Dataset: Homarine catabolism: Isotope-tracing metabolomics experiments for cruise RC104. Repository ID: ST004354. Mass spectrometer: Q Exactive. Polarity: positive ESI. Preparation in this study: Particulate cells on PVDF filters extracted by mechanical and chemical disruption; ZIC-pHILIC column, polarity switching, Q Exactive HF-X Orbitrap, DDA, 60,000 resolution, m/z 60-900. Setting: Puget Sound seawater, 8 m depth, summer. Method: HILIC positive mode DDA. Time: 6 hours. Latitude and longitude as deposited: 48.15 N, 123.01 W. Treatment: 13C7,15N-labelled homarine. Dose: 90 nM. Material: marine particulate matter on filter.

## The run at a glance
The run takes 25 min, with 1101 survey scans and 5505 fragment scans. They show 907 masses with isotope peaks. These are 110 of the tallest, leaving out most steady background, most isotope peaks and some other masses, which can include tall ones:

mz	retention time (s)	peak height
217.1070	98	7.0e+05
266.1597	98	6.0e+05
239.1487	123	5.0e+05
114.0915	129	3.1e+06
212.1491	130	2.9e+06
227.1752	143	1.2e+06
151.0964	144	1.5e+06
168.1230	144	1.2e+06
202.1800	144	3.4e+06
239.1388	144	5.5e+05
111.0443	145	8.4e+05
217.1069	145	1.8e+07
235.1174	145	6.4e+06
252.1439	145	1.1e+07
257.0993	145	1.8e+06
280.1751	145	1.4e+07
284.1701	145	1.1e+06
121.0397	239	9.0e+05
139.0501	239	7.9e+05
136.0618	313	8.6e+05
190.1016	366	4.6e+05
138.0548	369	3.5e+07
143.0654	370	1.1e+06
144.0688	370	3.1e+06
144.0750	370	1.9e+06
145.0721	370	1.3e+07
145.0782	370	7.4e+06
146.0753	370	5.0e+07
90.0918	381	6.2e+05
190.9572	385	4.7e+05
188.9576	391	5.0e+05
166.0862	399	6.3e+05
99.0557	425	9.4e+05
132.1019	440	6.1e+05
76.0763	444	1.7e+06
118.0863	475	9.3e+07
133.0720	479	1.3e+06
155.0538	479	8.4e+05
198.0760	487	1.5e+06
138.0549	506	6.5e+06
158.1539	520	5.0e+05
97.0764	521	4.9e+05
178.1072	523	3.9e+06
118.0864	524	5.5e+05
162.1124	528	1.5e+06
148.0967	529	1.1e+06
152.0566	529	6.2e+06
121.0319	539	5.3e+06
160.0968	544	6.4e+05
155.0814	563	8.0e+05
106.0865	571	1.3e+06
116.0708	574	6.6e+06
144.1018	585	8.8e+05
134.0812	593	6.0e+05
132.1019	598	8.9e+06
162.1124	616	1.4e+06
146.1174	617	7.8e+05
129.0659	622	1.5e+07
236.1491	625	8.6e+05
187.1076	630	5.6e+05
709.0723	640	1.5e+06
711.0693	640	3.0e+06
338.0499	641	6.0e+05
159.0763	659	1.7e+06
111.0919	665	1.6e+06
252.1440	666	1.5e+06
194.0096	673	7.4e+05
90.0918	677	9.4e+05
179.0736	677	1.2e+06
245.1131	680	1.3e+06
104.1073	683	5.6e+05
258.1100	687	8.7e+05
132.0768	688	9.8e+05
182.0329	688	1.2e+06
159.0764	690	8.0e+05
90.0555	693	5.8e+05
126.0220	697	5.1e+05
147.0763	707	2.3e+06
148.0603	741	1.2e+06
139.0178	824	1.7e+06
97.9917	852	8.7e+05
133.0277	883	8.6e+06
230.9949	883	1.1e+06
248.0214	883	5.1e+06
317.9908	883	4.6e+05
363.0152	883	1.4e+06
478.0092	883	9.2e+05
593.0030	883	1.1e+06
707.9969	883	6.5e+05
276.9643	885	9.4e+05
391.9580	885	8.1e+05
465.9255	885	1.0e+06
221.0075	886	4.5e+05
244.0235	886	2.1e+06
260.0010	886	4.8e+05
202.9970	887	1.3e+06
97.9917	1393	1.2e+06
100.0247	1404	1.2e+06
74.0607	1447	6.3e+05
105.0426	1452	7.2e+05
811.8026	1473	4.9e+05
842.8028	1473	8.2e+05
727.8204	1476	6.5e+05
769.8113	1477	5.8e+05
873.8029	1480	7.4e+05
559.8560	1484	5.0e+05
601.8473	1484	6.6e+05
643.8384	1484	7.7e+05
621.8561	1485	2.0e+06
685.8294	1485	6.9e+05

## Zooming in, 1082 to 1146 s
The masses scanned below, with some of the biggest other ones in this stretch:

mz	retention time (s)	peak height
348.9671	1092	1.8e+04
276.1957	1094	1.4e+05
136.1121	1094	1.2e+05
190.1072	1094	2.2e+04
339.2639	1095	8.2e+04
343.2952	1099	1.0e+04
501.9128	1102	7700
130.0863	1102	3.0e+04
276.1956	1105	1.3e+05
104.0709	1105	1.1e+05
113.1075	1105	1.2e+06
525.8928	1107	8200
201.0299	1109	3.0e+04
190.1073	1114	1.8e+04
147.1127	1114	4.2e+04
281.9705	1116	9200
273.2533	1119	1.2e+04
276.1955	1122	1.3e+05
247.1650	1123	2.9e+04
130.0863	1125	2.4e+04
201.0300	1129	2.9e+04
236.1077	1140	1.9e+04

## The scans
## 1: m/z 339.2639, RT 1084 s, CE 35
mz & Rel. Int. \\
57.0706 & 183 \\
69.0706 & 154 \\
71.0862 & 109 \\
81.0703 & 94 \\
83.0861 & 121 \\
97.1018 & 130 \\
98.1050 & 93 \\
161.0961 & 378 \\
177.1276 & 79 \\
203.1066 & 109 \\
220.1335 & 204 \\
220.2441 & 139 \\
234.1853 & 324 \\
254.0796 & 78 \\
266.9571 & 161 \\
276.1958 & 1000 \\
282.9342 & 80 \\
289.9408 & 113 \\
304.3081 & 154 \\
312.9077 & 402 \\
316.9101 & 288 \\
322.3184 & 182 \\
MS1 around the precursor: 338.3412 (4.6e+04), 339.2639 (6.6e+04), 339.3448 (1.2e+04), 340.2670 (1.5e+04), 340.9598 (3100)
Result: Best ion formula, uncertain: C19H35N2O3+.
Peaks:
- 57.0706 = C4H9+
- 69.0706 = C5H9+
- 71.0862 = C5H11+
- 81.0703 = C6H9+
- 83.0861 = C6H11+
- 97.1018 = C7H13+
- 161.0961 = C11H13O+
- 177.1276 = C12H17O+
- 234.1853 = C15H24NO+
- 276.1958 = C17H26NO2+

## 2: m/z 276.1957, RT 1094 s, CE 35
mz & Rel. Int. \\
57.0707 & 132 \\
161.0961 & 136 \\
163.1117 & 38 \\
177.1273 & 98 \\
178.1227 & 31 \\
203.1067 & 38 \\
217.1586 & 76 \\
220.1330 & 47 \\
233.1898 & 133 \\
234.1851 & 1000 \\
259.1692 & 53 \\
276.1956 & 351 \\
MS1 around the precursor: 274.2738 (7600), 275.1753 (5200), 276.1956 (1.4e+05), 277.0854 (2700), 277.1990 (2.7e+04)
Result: Composition C17H26NO2+; not identified further.
Candidates for C17H25NO2 [M+H]+, with the chance of each:
- CC(C)(C)c1cc(C2CC(=O)N2)cc(C(C)(C)C)c1O (in silico), p=0.10
- 3-(3,5-ditert-butyl-2-hydroxyphenyl)prop-2-enamide, CC(C)(C)c1cc(C=CC(N)=O)c(O)c(C(C)(C)C)c1, p=0.03
- other, p=0.87
Peaks:
- 57.0707 = C4H9+
- 161.0961 = C11H13O+
- 177.1273 = C12H17O+ (C5H9NO lost)
- 217.1586 = C15H21O+ (C2H5NO lost)
- 220.1330 = C13H18NO2+ (C4H8 lost)
- 233.1898 = C16H25O+ (HNCO lost)
- 234.1851 = C15H24NO+ (C2H2O lost)
- 259.1692 = C17H23O2+ (NH3 lost)
- 276.1956 = C17H26NO2+ (precursor)

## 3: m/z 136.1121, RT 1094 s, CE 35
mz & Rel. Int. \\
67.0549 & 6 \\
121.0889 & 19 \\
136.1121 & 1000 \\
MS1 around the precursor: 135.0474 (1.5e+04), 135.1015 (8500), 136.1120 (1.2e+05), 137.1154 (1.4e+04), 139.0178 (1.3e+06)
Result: Composition C9H14N+; not identified further.
Peaks:
- 67.0549 = C5H7+ (C4H7N lost)
- 121.0889 = C8H11N+•
- 136.1121 = C9H14N+ (precursor)

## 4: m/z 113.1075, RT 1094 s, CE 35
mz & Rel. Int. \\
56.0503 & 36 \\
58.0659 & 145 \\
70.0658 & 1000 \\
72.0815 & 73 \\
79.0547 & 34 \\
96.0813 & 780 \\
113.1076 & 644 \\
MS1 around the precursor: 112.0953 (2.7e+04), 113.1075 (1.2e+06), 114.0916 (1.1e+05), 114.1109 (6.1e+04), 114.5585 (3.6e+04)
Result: Ion C6H13N2+, likely [M+H]+ of C6H12N2; structure open.
Peaks:
- 58.0659 = C3H8N+ (C3H5N lost)
- 70.0658 = C4H8N+ (C2H5N lost)
- 72.0815 = C4H10N+ (C2H3N lost)
- 96.0813 = C6H10N+ (NH3 lost)
- 113.1076 = C6H13N2+ (precursor)

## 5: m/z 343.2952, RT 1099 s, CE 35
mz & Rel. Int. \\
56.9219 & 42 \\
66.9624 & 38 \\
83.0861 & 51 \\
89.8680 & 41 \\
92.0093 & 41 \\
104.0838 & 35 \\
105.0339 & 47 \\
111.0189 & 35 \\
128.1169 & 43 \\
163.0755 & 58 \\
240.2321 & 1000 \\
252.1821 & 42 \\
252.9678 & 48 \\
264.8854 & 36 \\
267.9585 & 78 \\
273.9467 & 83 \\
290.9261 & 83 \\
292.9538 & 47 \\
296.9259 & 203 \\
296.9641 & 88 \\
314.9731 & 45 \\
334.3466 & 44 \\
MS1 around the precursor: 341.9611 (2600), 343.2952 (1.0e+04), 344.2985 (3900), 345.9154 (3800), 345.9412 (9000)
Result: Composition C19H39N2O3+; not identified further.
Peaks:
- 83.0861 = C6H11+
- 105.0339 = C7H5O+
- 163.0755 = C10H11O2+
- 240.2321 = C15H30NO+

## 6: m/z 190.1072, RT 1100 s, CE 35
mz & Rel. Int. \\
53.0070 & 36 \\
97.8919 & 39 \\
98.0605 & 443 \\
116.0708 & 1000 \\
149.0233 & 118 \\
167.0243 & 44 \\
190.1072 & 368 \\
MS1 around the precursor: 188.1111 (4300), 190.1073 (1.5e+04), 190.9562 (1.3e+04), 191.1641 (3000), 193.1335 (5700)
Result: Composition C8H16NO4+; not identified further.
Peaks:
- 98.0605 = C5H8NO+ (C3H8O3 lost)
- 116.0708 = C5H10NO2+ (C3H6O2 lost)
- 190.1072 = C8H16NO4+ (precursor)

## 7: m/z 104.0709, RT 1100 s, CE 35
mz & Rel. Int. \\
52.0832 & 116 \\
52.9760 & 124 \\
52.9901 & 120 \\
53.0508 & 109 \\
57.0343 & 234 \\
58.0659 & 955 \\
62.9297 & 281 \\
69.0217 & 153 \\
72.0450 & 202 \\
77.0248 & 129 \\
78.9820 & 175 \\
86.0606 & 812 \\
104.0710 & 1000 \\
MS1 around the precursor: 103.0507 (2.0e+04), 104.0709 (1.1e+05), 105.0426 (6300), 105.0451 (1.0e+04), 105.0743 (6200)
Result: Ion C4H10NO2+, likely [M+H]+ of C4H9NO2; structure open.
Candidates for C4H9NO2 [M+H]+, with the chance of each:
- 3-aminoisobutanoic acid, CC(CN)C(=O)O, p=0.44
- other, p=0.56
Peaks:
- 57.0343 = C3H5O+ (CH5NO lost)
- 58.0659 = C3H8N+ (CH2O2 lost)
- 72.0450 = C3H6NO+ (CH4O lost)
- 86.0606 = C4H8NO+ (H2O lost)
- 104.0710 = C4H10NO2+ (precursor)

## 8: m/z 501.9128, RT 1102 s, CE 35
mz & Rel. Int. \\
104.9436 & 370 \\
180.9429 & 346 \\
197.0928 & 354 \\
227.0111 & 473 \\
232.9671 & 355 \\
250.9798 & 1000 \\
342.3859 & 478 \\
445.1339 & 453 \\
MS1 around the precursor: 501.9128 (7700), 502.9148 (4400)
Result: Likely inorganic or metal-containing ion. A better scan would help confirm this.

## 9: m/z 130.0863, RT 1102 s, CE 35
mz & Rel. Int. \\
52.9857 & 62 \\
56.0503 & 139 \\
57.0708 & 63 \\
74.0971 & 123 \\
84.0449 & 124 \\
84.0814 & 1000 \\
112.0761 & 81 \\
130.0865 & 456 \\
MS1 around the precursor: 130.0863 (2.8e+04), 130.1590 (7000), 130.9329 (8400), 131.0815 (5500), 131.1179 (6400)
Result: Ion C6H12NO2+, likely [M+H]+ of C6H11NO2; structure open. Class: Carboxylic acids and derivatives.
Peaks:
- 56.0503 = C3H6N+ (C3H6O2 lost)
- 57.0708 = C4H9+ (C2H3NO2 lost)
- 74.0971 = C4H12N+ (C2O2 lost)
- 84.0449 = C4H6NO+ (C2H6O lost)
- 84.0814 = C5H10N+ (CH2O2 lost)
- 112.0761 = C6H10NO+ (H2O lost)
- 130.0865 = C6H12NO2+ (precursor)

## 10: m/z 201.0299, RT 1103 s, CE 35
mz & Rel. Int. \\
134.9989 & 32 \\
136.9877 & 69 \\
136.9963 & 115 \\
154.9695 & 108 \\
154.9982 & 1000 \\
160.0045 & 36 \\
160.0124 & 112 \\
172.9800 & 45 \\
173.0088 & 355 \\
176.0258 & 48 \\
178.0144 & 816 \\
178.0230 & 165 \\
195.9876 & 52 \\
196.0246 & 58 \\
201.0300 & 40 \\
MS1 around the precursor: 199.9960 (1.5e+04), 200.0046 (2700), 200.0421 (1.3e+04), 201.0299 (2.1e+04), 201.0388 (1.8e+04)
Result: Reads as magnesium adduct ion (MgC6H11NO3S+). The spectrum may be mixed.

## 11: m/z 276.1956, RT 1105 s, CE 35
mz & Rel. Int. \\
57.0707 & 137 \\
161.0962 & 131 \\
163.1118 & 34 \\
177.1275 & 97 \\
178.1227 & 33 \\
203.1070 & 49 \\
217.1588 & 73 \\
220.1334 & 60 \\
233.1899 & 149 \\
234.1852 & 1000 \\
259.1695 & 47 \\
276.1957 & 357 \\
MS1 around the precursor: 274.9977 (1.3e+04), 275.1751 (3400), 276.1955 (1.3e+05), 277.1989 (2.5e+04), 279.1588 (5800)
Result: Composition C17H26NO2+; not identified further.
Peaks:
- 57.0707 = C4H9+
- 161.0962 = C11H13O+
- 177.1275 = C12H17O+ (C5H9NO lost)
- 203.1070 = C13H15O2+ (C4H11N lost)
- 217.1588 = C15H21O+ (C2H5NO lost)
- 220.1334 = C13H18NO2+ (C4H8 lost)
- 233.1899 = C16H25O+ (HNCO lost)
- 234.1852 = C15H24NO+ (C2H2O lost)
- 259.1695 = C17H23O2+ (NH3 lost)
- 276.1957 = C17H26NO2+ (precursor)

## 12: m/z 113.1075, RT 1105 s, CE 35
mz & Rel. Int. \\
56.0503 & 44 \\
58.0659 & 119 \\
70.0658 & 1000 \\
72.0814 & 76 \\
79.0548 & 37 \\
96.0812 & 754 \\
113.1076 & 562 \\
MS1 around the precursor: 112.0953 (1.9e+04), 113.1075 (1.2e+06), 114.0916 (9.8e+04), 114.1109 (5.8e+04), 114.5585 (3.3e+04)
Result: Ion C6H13N2+, likely [M+H]+ of C6H12N2; structure open.
Peaks:
- 56.0503 = C3H6N+ (C3H7N lost)
- 58.0659 = C3H8N+ (C3H5N lost)
- 70.0658 = C4H8N+ (C2H5N lost)
- 72.0814 = C4H10N+ (C2H3N lost)
- 96.0812 = C6H10N+ (NH3 lost)
- 113.1076 = C6H13N2+ (precursor)

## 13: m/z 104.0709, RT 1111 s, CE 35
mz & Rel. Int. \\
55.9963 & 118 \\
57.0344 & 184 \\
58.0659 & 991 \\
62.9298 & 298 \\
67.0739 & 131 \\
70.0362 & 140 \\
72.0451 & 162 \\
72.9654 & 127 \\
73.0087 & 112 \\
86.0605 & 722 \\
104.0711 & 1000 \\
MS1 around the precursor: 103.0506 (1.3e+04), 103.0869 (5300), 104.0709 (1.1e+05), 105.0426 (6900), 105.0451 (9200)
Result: Ion C4H10NO2+, likely [M+H]+ of C4H9NO2; structure open. Class: Carboxylic acids and derivatives.
Candidates for C4H9NO2 [M+H]+, with the chance of each:
- 3-aminoisobutanoic acid, CC(CN)C(=O)O, p=0.45
- other, p=0.55
Peaks:
- 57.0344 = C3H5O+ (CH5NO lost)
- 58.0659 = C3H8N+ (CH2O2 lost)
- 72.0451 = C3H6NO+ (CH4O lost)
- 86.0605 = C4H8NO+ (H2O lost)
- 104.0711 = C4H10NO2+ (precursor)

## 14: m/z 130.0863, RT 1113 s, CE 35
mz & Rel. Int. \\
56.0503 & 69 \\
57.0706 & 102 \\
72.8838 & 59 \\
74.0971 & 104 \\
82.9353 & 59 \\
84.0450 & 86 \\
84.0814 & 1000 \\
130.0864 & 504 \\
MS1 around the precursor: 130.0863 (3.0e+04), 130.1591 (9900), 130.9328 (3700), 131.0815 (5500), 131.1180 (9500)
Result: Ion C6H12NO2+, likely [M+H]+ of C6H11NO2; structure open. Class: Carboxylic acids and derivatives.
Peaks:
- 56.0503 = C3H6N+ (C3H6O2 lost)
- 57.0706 = C4H9+ (C2H3NO2 lost)
- 74.0971 = C4H12N+ (C2O2 lost)
- 84.0450 = C4H6NO+ (C2H6O lost)
- 84.0814 = C5H10N+ (CH2O2 lost)
- 130.0864 = C6H12NO2+ (precursor)

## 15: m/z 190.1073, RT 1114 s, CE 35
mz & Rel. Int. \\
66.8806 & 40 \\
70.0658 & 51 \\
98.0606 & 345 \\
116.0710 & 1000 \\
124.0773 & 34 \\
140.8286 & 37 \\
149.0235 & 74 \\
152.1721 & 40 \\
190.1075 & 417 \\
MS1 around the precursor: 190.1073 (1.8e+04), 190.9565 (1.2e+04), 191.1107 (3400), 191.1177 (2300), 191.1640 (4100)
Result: Composition C8H16NO4+; not identified further.
Peaks:
- 70.0658 = C4H8N+
- 98.0606 = C5H8NO+ (C3H8O3 lost)
- 116.0710 = C5H10NO2+ (C3H6O2 lost)
- 190.1075 = C8H16NO4+ (precursor)

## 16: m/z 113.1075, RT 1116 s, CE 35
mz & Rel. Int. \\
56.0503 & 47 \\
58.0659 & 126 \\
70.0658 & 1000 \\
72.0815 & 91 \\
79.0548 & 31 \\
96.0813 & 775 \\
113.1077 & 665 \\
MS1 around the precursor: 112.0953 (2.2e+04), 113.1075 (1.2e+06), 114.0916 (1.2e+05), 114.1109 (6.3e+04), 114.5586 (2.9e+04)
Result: Ion C6H13N2+, likely [M+H]+ of C6H12N2; structure open.
Peaks:
- 56.0503 = C3H6N+ (C3H7N lost)
- 58.0659 = C3H8N+ (C3H5N lost)
- 70.0658 = C4H8N+ (C2H5N lost)
- 72.0815 = C4H10N+ (C2H3N lost)
- 96.0813 = C6H10N+ (NH3 lost)
- 113.1077 = C6H13N2+ (precursor)

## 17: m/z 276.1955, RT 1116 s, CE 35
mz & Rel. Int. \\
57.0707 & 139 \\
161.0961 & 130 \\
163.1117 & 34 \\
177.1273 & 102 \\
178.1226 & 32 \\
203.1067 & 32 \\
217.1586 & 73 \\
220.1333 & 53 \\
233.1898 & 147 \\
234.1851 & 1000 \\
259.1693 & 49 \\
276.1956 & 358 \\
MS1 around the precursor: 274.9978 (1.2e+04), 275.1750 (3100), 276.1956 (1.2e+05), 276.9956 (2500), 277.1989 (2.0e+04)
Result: Composition C17H26NO2+; not identified further.
Candidates for C17H25NO2 [M+H]+, with the chance of each:
- CC(C)(C)c1cc(C2CC(=O)N2)cc(C(C)(C)C)c1O (in silico), p=0.10
- 3-(3,5-ditert-butyl-2-hydroxyphenyl)prop-2-enamide, CC(C)(C)c1cc(C=CC(N)=O)c(O)c(C(C)(C)C)c1, p=0.03
- other, p=0.87
Peaks:
- 57.0707 = C4H9+
- 161.0961 = C11H13O+
- 177.1273 = C12H17O+ (C5H9NO lost)
- 217.1586 = C15H21O+ (C2H5NO lost)
- 220.1333 = C13H18NO2+ (C4H8 lost)
- 233.1898 = C16H25O+ (HNCO lost)
- 234.1851 = C15H24NO+ (C2H2O lost)
- 259.1693 = C17H23O2+ (NH3 lost)
- 276.1956 = C17H26NO2+ (precursor)

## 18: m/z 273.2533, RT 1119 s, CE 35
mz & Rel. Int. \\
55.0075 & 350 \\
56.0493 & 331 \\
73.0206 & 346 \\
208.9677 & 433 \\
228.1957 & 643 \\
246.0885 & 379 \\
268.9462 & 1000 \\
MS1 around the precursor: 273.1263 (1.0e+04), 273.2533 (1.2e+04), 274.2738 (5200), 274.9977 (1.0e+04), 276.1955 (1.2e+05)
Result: Likely inorganic or metal-containing ion. A better scan would help confirm this.

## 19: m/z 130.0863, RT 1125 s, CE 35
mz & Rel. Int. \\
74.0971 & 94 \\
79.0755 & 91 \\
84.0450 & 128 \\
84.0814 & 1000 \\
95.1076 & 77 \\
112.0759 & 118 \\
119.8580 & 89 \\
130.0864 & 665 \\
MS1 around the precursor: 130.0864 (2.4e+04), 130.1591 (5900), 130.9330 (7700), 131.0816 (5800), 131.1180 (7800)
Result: Ion C6H12NO2+, likely [M+H]+ of C6H11NO2; structure open.
Candidates for C6H11NO2 [M+H]+, with the chance of each:
- Pipecolic acid, O=C(O)C1CCCCN1, p=0.46
- other, p=0.54
Peaks:
- 74.0971 = C4H12N+ (C2O2 lost)
- 84.0450 = C4H6NO+ (C2H6O lost)
- 84.0814 = C5H10N+ (CH2O2 lost)
- 112.0759 = C6H10NO+ (H2O lost)
- 130.0864 = C6H12NO2+ (precursor)

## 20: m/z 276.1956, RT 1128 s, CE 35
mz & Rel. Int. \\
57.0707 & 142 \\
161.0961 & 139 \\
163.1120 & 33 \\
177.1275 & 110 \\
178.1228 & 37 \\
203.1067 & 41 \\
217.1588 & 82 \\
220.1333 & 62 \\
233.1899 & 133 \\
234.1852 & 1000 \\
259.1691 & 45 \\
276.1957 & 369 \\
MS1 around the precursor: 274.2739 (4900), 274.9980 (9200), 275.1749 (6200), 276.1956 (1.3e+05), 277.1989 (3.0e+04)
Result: Composition C17H26NO2+; not identified further.
Peaks:
- 57.0707 = C4H9+
- 161.0961 = C11H13O+
- 177.1275 = C12H17O+ (C5H9NO lost)
- 203.1067 = C13H15O2+ (C4H11N lost)
- 217.1588 = C15H21O+ (C2H5NO lost)
- 220.1333 = C13H18NO2+ (C4H8 lost)
- 233.1899 = C16H25O+ (HNCO lost)
- 234.1852 = C15H24NO+ (C2H2O lost)
- 259.1691 = C17H23O2+ (NH3 lost)
- 276.1957 = C17H26NO2+ (precursor)

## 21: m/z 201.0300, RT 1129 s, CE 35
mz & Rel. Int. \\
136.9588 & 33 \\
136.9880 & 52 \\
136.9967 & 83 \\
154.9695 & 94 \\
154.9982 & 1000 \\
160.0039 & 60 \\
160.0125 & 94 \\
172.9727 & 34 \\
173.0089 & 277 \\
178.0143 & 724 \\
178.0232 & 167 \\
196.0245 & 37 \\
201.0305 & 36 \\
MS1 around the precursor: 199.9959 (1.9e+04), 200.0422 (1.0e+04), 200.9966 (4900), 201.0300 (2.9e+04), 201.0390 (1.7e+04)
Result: Reads as magnesium adduct ion (MgC6H11NO3S+).

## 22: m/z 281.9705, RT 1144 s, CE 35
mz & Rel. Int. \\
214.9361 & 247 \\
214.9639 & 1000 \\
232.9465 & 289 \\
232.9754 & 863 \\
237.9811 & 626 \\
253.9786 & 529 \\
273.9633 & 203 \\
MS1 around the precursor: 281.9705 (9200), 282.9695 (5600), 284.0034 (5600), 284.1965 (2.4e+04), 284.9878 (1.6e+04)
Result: Likely inorganic or metal-containing ion.

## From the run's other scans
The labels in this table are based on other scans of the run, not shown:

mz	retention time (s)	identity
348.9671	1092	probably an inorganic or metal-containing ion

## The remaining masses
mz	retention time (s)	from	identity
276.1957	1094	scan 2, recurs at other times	C17H26NO2+ (perhaps background, or a peak's tail)
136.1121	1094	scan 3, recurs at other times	C9H14N+ (perhaps background, or a peak's tail)
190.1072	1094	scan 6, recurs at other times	C8H16NO4+ (perhaps background, or a peak's tail)
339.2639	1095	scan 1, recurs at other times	tentatively C19H35N2O3+ (perhaps background, or a peak's tail)
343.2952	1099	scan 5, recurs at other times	C19H39N2O3+ (perhaps background, or a peak's tail)
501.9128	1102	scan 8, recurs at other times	probably an inorganic or metal-containing ion (perhaps background, or a peak's tail)
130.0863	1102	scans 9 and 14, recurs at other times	probably C6H11NO2 [M+H]+ (perhaps background, or a peak's tail)
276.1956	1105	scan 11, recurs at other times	C17H26NO2+ (perhaps background, or a peak's tail)
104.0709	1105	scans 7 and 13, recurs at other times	probably C4H9NO2 [M+H]+ (perhaps background, or a peak's tail)
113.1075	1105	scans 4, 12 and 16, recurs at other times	probably C6H12N2 [M+H]+ (perhaps background, or a peak's tail)
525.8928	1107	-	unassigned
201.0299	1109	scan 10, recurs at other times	probably a magnesium adduct ion (perhaps background, or a peak's tail)
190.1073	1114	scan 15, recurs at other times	C8H16NO4+ (perhaps background, or a peak's tail)
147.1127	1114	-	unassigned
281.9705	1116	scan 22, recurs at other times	probably an inorganic or metal-containing ion (perhaps background, or a peak's tail)
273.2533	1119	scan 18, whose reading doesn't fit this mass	unassigned
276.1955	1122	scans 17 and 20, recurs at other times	C17H26NO2+ (perhaps background, or a peak's tail)
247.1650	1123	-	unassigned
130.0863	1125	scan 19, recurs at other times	probably C6H11NO2 [M+H]+ (perhaps background, or a peak's tail)
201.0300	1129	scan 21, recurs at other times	probably a magnesium adduct ion (perhaps background, or a peak's tail)
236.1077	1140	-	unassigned